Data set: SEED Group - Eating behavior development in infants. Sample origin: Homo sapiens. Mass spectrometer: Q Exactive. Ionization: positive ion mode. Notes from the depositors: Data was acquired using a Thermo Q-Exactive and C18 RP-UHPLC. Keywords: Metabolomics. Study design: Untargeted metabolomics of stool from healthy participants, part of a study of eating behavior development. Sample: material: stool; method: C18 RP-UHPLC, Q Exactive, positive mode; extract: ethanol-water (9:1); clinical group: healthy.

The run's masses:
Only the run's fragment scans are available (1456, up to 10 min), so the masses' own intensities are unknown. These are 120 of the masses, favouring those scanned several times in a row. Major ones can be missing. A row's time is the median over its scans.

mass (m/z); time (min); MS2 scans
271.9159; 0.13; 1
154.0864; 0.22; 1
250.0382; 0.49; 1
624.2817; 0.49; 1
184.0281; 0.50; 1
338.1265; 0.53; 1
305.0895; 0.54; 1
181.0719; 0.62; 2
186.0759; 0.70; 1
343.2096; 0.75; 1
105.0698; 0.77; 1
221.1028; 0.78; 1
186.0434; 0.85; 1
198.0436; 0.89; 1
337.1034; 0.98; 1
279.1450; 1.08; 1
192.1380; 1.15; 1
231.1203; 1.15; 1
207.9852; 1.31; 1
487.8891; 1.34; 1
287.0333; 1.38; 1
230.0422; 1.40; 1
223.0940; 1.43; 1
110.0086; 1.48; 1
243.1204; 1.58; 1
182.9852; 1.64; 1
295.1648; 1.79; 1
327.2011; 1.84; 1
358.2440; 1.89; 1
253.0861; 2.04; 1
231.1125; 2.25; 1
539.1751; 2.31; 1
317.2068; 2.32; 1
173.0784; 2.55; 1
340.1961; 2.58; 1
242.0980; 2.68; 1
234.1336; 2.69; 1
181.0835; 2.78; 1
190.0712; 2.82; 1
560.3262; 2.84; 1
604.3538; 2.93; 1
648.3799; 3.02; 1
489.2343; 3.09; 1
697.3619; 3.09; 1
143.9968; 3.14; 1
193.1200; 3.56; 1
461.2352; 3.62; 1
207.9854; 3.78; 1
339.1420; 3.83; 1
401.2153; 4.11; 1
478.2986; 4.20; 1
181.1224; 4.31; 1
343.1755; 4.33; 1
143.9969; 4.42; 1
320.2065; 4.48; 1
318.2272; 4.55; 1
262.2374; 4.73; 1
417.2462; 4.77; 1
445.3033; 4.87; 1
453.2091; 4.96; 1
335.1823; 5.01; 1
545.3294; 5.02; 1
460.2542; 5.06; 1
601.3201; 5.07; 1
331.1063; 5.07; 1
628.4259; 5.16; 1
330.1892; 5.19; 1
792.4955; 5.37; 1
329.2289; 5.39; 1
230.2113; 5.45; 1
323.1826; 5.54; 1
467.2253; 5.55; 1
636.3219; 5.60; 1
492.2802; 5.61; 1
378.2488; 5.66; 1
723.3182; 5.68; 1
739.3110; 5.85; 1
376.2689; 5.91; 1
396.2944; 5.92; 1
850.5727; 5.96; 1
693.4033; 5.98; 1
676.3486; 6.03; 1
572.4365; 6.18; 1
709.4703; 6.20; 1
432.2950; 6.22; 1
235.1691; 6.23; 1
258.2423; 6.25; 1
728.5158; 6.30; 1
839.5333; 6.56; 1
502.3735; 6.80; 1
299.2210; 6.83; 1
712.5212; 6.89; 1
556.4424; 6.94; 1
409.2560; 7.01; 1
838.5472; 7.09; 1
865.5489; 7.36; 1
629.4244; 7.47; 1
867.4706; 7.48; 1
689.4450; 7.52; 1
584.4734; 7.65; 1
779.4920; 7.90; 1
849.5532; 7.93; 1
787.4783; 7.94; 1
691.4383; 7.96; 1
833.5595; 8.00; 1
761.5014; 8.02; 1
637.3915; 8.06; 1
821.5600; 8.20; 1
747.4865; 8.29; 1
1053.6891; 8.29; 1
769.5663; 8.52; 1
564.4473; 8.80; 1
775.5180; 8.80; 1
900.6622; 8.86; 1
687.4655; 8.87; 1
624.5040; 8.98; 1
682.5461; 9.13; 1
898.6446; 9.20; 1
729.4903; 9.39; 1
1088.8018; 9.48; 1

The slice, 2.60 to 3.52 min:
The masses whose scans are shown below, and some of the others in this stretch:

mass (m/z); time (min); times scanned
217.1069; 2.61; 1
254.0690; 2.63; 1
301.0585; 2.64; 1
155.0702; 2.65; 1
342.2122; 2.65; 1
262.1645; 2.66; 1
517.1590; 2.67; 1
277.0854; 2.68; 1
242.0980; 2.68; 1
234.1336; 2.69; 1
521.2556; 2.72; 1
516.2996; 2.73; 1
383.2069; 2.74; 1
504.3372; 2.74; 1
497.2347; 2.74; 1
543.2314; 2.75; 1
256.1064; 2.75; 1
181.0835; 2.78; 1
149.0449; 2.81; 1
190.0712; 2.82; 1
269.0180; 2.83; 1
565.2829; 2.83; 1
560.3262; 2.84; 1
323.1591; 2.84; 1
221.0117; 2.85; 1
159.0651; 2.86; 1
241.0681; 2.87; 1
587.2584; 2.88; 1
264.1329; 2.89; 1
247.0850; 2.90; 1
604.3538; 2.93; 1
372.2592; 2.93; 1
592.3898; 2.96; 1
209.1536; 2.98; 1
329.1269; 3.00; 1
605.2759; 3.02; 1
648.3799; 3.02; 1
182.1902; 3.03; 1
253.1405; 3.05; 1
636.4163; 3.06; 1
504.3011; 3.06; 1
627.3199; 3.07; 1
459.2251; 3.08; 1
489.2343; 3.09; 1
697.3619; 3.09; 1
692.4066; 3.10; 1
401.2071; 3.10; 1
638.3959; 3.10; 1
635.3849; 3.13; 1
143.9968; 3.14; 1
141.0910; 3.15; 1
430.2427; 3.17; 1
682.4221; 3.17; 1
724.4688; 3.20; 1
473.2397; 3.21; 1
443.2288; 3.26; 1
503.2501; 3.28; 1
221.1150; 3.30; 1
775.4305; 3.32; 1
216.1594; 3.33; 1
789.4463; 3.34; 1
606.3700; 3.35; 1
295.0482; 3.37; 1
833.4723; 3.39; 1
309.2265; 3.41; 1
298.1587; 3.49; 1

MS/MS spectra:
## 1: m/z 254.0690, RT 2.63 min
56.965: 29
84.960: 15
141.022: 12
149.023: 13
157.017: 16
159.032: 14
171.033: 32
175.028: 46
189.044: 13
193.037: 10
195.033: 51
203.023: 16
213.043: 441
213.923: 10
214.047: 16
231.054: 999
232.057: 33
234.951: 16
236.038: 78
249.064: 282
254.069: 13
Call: Likely metal adduct ion. Estimated probability 0.73.

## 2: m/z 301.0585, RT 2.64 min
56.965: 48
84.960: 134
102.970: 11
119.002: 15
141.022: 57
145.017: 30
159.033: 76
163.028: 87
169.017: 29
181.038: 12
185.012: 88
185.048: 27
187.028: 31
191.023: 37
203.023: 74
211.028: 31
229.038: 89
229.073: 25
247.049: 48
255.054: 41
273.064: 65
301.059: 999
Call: Likely metal adduct ion. Estimated probability 0.79.

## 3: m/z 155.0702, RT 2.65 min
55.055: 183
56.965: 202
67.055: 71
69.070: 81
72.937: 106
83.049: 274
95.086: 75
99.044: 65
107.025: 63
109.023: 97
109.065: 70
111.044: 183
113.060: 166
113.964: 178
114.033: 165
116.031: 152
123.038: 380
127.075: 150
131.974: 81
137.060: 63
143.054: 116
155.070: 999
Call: Ion formula C8H11O3+; adduct and structure open. Possibly formed in the source.

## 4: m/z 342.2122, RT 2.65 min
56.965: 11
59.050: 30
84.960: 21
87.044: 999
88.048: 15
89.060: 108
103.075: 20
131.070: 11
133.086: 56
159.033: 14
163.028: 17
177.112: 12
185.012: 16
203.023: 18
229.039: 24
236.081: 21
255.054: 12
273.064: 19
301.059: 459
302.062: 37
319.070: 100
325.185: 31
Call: Ion C14H32NO8+, likely [M+NH4]+ of C14H28O8; structure open. Estimated probability 0.92. Class: Organooxygen compounds. A better scan would help confirm this.
Annotated peaks:
  m/z 89.060 C4H9O2+
  m/z 87.044 C4H7O2+

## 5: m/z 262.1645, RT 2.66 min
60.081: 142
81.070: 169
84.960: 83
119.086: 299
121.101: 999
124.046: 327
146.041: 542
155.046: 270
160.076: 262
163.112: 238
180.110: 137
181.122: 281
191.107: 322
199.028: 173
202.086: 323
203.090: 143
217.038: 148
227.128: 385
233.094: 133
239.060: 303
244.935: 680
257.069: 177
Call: Ion formula probably C12H24NO5+.

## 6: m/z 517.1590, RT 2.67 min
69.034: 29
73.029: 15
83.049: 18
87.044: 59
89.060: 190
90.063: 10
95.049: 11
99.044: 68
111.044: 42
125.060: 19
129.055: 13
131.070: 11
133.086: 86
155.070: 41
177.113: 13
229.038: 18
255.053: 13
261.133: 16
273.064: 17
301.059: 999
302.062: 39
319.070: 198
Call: Low-mass fragments fit 99.044 C5H7O2+, 89.060 C4H9O2+, 87.044 C4H7O2+. Commonly read as 89.060 (polyethylene glycol unit), though other structures fit.

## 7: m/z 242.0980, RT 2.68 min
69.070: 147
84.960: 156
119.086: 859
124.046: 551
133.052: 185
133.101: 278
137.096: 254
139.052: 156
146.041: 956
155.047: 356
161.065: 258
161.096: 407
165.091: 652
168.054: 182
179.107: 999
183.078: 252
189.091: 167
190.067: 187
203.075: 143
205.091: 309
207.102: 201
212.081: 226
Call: Low-mass fragments fit 69.070 C5H9+.

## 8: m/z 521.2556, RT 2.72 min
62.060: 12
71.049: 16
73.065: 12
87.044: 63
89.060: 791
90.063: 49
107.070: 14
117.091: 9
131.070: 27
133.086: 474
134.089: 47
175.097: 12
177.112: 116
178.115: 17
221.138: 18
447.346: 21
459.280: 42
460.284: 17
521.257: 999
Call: Ion formula probably C22H42NaO12+. Another ion of the same compound would help confirm this. Estimated probability 0.73.
Annotated peaks:
  m/z 521.257 C22H42NaO12+ precursor
  m/z 177.112 C8H17O4+
  m/z 89.060 C4H9O2+
  m/z 87.044 C4H7O2+

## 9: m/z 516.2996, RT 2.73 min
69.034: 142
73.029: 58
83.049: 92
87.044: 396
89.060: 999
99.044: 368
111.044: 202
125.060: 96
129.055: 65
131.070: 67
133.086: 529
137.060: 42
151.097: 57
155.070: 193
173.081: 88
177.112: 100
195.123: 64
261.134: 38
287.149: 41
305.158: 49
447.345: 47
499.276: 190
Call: Ion formula probably C22H46NO12+. Estimated probability 0.69.
Chance of each structure for C22H42O12 [M+NH4]+:
  OCCOCCOCCOCCOC1COC2C(OCCOCCOCCOCCO)COC12, p=28%
  O=C(CCCCC(=O)OCCOCCOCCOCCO)OCCOCCOCCOCCO, p=6%
  OCCOCCOCCOCCOCCOC1COC2C(OCCOCCOCCO)COC12 (in silico), p=3%
  something else, p=63%
Annotated peaks:
  m/z 499.276 C22H43O12+ loss of NH3
  m/z 195.123 C8H19O5+
  m/z 177.112 C8H17O4+
  m/z 173.081 C8H13O4+
  m/z 155.070 C8H11O3+
  m/z 151.097 C6H15O4+
  m/z 137.060 C8H9O2+
  m/z 131.070 C6H11O3+
  m/z 129.055 C6H9O3+
  m/z 125.060 C7H9O2+
  m/z 111.044 C6H7O2+
  m/z 99.044 C5H7O2+
  m/z 89.060 C4H9O2+
  m/z 87.044 C4H7O2+
  m/z 83.049 C5H7O+
  m/z 73.029 C3H5O2+
  m/z 69.034 C4H5O+

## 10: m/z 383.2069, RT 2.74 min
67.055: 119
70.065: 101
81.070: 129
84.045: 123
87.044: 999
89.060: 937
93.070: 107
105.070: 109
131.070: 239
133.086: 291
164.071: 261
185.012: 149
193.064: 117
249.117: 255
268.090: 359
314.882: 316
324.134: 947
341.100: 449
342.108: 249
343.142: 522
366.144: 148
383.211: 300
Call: Losses from the precursor: C3H9N to 324.134. Low-mass fragments fit 131.070 C6H11O3+, 105.070 C8H9+, 93.070 C7H9+, 89.060 C4H9O2+, 87.044 C4H7O2+, 84.045 C4H6NO+, 81.070 C6H9+, 70.065 C4H8N+, 67.055 C5H7+. Commonly read as 89.060 (polyethylene glycol unit), though other structures fit.

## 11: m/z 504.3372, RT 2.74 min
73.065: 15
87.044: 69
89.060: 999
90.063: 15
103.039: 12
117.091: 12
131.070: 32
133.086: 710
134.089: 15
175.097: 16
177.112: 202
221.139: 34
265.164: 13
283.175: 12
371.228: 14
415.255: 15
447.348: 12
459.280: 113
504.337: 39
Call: Tentatively CCOCCOCCOCCOCCOCCOCCOCCOCCOCCOCCO (C22H46O11, [M+NH4]+). Estimated probability 0.64. Class: Organooxygen compounds.
Chance of each structure for C22H46O11 [M+NH4]+:
  CCOCCOCCOCCOCCOCCOCCOCCOCCOCCOCCO, p=64%
  OCCOCCOCCOCCOCCCCOCCOCCOCCOCCOCCO, p=3%
  something else, p=33%
Annotated peaks:
  m/z 504.337 C22H50NO11+ precursor
  m/z 459.280 C20H43O11+ loss of C2H7N
  m/z 177.112 C8H17O4+
  m/z 89.060 C4H9O2+
  m/z 87.044 C4H7O2+

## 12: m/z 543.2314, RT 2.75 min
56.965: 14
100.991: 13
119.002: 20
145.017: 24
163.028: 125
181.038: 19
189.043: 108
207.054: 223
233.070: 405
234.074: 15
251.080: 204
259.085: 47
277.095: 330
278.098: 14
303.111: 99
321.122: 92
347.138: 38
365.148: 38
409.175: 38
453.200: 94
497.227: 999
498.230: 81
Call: Ion formula probably C26H36N2NaO9+. Another ion of the same compound would help confirm this. Estimated probability 0.68.
Annotated peaks:
  m/z 497.227 C25H34N2NaO7+ loss of CH2O2
  m/z 321.122 C17H18N2NaO3+
  m/z 303.111 C17H16N2NaO2+
  m/z 277.095 C15H14N2NaO2+
  m/z 259.085 C15H12N2NaO+
  m/z 251.080 C13H12N2NaO2+

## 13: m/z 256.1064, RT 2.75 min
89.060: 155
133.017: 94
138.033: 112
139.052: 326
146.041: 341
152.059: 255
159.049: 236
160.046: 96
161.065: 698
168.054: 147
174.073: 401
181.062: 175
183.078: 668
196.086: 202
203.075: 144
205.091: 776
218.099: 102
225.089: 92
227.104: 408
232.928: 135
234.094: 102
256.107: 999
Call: Losses from the precursor: C2H4O2 to 196.086. Low-mass fragments fit 89.060 C4H9O2+. Commonly read as 89.060 (polyethylene glycol unit), though other structures fit.

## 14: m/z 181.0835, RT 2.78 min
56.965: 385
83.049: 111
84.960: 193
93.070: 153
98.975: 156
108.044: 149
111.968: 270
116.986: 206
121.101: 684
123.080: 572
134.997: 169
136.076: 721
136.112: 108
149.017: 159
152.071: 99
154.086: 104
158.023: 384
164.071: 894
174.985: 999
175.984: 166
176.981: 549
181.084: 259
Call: Ion formula probably C8H14NaO3+. Another ion of the same compound would help confirm this. Much of the strong signal is not assigned to this ion.

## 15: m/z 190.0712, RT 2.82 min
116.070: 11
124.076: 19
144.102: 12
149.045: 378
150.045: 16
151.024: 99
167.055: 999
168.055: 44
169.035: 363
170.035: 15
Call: Likely siloxane background ion. Estimated probability 0.95.

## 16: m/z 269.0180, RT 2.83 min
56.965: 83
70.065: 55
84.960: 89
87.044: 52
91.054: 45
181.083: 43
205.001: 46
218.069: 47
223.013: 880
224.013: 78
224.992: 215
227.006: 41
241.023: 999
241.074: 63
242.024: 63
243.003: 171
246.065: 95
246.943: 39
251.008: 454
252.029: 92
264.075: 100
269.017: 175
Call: Likely metal adduct ion. Estimated probability 0.65.

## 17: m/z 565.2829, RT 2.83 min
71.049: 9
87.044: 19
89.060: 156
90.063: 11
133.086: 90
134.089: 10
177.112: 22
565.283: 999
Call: Ion C24H46NaO13+, likely [M+Na]+ of C24H46O13; structure open. Another ion of the same compound would help confirm this. Estimated probability 0.81.
Annotated peaks:
  m/z 565.283 C24H46NaO13+ precursor
  m/z 177.112 C8H17O4+
  m/z 89.060 C4H9O2+
  m/z 87.044 C4H7O2+
  m/z 71.049 C4H7O+

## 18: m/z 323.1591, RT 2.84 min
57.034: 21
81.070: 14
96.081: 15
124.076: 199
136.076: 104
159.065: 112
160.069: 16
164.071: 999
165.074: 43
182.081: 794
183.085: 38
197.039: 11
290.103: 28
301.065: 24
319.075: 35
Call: Ion formula probably C16H23N2O5+. Estimated probability 0.51.
Annotated peaks:
  m/z 182.081 C9H12NO3+
  m/z 164.071 C9H10NO2+
  m/z 159.065 C7H11O4+
  m/z 136.076 C8H10NO+
  m/z 124.076 C7H10NO+

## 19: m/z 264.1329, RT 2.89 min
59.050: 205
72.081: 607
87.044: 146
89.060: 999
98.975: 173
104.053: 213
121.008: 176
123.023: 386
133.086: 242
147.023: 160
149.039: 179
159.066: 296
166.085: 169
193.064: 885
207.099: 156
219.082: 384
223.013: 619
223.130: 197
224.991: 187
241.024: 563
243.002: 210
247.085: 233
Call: Low-mass fragments fit 89.060 C4H9O2+, 87.044 C4H7O2+, 72.081 C4H10N+, 59.050 C3H7O+. Commonly read as 89.060 (polyethylene glycol unit), though other structures fit.

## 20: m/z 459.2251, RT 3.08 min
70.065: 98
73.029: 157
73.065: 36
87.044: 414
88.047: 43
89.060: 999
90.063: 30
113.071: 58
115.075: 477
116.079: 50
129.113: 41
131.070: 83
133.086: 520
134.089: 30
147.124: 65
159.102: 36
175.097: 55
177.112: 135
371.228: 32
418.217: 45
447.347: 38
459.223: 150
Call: Low-mass fragments fit 147.124 C5H15N4O+, 131.070 C6H11O3+, 115.075 C6H11O2+, 113.071 C5H9N2O+, 89.060 C4H9O2+, 87.044 C4H7O2+, 73.029 C3H5O2+, 70.065 C4H8N+. Commonly read as 89.060 (polyethylene glycol unit), though other structures fit. Ranked ion formulas (unconfirmed): C23H31N4O6+, score 0.11.

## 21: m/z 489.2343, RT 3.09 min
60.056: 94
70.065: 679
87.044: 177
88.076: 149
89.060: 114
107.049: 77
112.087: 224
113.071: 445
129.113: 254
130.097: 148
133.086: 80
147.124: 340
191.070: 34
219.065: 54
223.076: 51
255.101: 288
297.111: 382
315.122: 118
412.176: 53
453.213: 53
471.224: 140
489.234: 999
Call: Ion C24H33N4O7+, likely [M+H]+ of C24H32N4O7; structure open. Estimated probability 0.86.
Annotated peaks:
  m/z 489.234 C24H33N4O7+ precursor
  m/z 471.224 C24H31N4O6+ loss of H2O
  m/z 453.213 C24H29N4O5+ loss of 2 H2O
  m/z 412.176 C23H26NO6+ loss of CH7N3O
  m/z 315.122 C18H19O5+
  m/z 297.111 C18H17O4+
  m/z 255.101 C16H15O3+
  m/z 223.076 C15H11O2+
  m/z 219.065 C12H11O4+
  m/z 191.070 C11H11O3+
  m/z 147.124 C5H15N4O+
  m/z 130.097 C5H12N3O+
  m/z 129.113 C5H13N4+
  m/z 113.071 C5H9N2O+
  m/z 112.087 C5H10N3+
  m/z 107.049 C7H7O+
  m/z 88.076 C4H10NO+
  m/z 87.044 C4H7O2+
  m/z 70.065 C4H8N+

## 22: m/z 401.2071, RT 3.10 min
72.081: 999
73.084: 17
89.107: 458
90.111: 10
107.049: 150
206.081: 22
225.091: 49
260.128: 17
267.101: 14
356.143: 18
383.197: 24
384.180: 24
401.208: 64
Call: Ion formula probably C22H29N2O5+. Another ion of the same compound would help confirm this. Estimated probability 0.62.
Annotated peaks:
  m/z 401.208 C22H29N2O5+ precursor
  m/z 225.091 C15H13O2+
  m/z 107.049 C7H7O+
  m/z 89.107 C4H13N2+
  m/z 72.081 C4H10N+

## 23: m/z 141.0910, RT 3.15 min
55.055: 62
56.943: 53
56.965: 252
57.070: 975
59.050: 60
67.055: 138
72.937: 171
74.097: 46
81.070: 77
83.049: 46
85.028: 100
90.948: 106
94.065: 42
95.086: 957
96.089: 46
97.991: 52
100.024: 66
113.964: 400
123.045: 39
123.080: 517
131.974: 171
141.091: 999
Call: Ion formula C8H13O2+; adduct and structure open. Estimated probability 0.99.
Chance of each structure for C8H12O2 [M+H]+:
  Dimedone, CC1(C)CC(=O)CC(=O)C1, p=20%
  2,5-diethylfuran-3-one, CCC1=CC(=O)C(CC)O1, p=5%
  something else, p=75%
Annotated peaks:
  m/z 141.091 C8H13O2+ precursor
  m/z 123.080 C8H11O+ loss of H2O
  m/z 95.086 C7H11+ loss of CH2O2
  m/z 85.028 C4H5O2+ loss of C4H8
  m/z 83.049 C5H7O+ loss of C3H6O
  m/z 81.070 C6H9+ loss of C2H4O2
  m/z 67.055 C5H7+ loss of C3H6O2
  m/z 59.050 C3H7O+ loss of C5H6O
  m/z 57.070 C4H9+ loss of C4H4O2
  m/z 55.055 C4H7+ loss of C4H6O2

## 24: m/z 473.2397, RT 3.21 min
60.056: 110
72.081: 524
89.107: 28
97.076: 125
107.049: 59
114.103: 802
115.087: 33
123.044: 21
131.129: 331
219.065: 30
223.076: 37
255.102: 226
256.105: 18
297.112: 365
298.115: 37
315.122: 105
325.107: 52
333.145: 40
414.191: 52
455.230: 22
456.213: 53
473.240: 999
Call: Ion C24H33N4O6+, likely [M+H]+ of C24H32N4O6; structure open. Estimated probability 0.94.
Annotated peaks:
  m/z 473.240 C24H33N4O6+ precursor
  m/z 456.213 C24H30N3O6+ loss of NH3
  m/z 414.191 C23H28NO6+ loss of CH5N3
  m/z 333.145 C17H21N2O5+
  m/z 325.107 C19H17O5+
  m/z 315.122 C18H19O5+
  m/z 297.112 C18H17O4+
  m/z 255.102 C16H15O3+
  m/z 223.076 C15H11O2+
  m/z 131.129 C5H15N4+
  m/z 115.087 C5H11N2O+
  m/z 114.103 C5H12N3+
  m/z 107.049 C7H7O+
  m/z 97.076 C5H9N2+
  m/z 72.081 C4H10N+

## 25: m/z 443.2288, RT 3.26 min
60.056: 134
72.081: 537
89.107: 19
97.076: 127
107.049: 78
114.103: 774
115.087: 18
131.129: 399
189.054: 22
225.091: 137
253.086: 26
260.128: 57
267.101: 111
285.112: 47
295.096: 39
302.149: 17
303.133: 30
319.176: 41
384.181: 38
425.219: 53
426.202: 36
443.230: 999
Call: Ion C23H31N4O5+, likely [M+H]+ of C23H30N4O5; structure open. Estimated probability 0.99.
Annotated peaks:
  m/z 443.230 C23H31N4O5+ precursor
  m/z 426.202 C23H28N3O5+ loss of NH3
  m/z 425.219 C23H29N4O4+ loss of H2O
  m/z 384.181 C22H26NO5+ loss of CH5N3
  m/z 319.176 C16H23N4O3+
  m/z 295.096 C18H15O4+
  m/z 285.112 C17H17O4+
  m/z 267.101 C17H15O3+
  m/z 260.128 C15H18NO3+
  m/z 225.091 C15H13O2+
  m/z 131.129 C5H15N4+
  m/z 114.103 C5H12N3+
  m/z 107.049 C7H7O+
  m/z 97.076 C5H9N2+
  m/z 72.081 C4H10N+

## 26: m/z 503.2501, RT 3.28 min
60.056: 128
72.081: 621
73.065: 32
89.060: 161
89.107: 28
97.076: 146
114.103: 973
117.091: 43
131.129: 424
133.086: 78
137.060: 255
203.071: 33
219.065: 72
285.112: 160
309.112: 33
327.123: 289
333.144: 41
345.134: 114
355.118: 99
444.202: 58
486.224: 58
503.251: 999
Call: Ion C25H35N4O7+, likely [M+H]+ of C25H34N4O7; structure open. Estimated probability 0.94.
Annotated peaks:
  m/z 503.251 C25H35N4O7+ precursor
  m/z 486.224 C25H32N3O7+ loss of NH3
  m/z 444.202 C24H30NO7+ loss of CH5N3
  m/z 355.118 C20H19O6+
  m/z 345.134 C19H21O6+
  m/z 333.144 C17H21N2O5+
  m/z 327.123 C19H19O5+
  m/z 285.112 C17H17O4+
  m/z 219.065 C12H11O4+
  m/z 137.060 C8H9O2+
  m/z 131.129 C5H15N4+
  m/z 117.091 C6H13O2+
  m/z 114.103 C5H12N3+
  m/z 97.076 C5H9N2+
  m/z 72.081 C4H10N+

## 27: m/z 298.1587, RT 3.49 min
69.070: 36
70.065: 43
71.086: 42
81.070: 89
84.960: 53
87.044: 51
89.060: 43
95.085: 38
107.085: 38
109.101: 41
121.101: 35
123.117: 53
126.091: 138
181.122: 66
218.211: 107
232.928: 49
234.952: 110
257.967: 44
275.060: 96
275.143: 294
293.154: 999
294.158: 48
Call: Low-mass fragments fit 126.091 C7H12NO+, 123.117 C9H15+, 87.044 C4H7O2+, 81.070 C6H9+.

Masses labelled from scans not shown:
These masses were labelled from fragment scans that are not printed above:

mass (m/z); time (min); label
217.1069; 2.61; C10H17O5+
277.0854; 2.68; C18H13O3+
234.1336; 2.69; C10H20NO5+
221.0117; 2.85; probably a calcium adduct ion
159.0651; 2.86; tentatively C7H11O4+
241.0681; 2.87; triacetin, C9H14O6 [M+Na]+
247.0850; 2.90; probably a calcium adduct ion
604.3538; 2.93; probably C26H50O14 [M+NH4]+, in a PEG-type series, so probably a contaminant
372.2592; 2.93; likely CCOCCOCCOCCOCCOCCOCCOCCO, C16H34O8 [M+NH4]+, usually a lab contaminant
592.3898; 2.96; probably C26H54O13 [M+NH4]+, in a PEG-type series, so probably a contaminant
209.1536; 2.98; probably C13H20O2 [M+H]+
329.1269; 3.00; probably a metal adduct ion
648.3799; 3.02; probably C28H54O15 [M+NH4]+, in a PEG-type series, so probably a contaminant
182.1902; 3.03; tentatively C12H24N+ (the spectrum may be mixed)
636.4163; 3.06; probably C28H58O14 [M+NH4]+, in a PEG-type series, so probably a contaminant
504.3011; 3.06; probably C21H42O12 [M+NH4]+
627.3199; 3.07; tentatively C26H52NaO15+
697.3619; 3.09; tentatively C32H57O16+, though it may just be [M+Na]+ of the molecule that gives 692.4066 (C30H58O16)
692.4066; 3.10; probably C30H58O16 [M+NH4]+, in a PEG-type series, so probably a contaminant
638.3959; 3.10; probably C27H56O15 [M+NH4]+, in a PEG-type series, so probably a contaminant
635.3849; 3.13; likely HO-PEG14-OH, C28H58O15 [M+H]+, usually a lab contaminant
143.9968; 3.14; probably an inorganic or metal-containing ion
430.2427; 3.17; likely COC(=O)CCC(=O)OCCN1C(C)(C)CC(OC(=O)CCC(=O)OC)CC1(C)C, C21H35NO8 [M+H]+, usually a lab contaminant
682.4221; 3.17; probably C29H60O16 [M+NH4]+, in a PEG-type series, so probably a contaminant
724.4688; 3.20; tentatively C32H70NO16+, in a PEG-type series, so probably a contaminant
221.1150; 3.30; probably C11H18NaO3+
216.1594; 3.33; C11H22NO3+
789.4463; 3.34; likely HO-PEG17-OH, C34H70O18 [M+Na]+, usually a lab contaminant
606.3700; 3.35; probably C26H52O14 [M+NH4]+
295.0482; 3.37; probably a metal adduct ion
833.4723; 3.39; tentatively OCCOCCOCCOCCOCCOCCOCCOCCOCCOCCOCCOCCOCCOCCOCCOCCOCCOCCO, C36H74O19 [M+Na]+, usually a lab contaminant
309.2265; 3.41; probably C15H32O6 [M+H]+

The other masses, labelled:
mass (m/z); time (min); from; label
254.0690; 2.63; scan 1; probably a metal adduct ion
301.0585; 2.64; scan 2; probably a metal adduct ion
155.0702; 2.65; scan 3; probably C8H11O3+
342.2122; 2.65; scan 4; probably C14H28O8 [M+NH4]+
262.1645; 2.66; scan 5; tentatively C12H24NO5+
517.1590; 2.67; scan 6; unassigned
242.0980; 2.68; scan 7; unassigned
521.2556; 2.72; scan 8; tentatively C22H42NaO12+, in a PEG-type series, so probably a contaminant
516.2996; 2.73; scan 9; tentatively C22H46NO12+, in a PEG-type series, so probably a contaminant
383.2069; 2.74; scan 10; unassigned
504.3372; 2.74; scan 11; tentatively CCOCCOCCOCCOCCOCCOCCOCCOCCOCCOCCO, C22H46O11 [M+NH4]+, usually a lab contaminant
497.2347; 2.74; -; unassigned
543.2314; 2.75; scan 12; tentatively C26H36N2NaO9+
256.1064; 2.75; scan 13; unassigned
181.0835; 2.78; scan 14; tentatively C8H14NaO3+ (the spectrum may be mixed)
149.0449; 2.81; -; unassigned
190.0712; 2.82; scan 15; probably a siloxane background ion
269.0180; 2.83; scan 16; probably a metal adduct ion
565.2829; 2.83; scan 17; probably C24H46O13 [M+Na]+, in a PEG-type series, so probably a contaminant
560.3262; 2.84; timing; probably [M+NH4]+ of the molecule that gives 565.2829 (C24H46O13), in a PEG-type series, so probably a contaminant
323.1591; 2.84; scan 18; tentatively C16H23N2O5+
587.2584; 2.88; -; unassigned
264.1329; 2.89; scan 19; unassigned
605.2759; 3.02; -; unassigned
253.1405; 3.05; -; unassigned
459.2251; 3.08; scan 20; unassigned
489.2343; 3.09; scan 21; probably C24H32N4O7 [M+H]+
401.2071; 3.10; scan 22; tentatively C22H29N2O5+
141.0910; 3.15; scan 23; C8H13O2+
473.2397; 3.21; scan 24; probably C24H32N4O6 [M+H]+
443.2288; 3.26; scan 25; probably C23H30N4O5 [M+H]+
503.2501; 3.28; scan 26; probably C25H34N4O7 [M+H]+
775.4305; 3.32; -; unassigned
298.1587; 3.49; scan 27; unassigned

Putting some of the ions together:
- At 2.83 min, 2 masses probably come from one molecule, C24H46O13, in a PEG-type series, so probably a contaminant: 565.2829 [M+Na]+ and 560.3262 [M+NH4]+.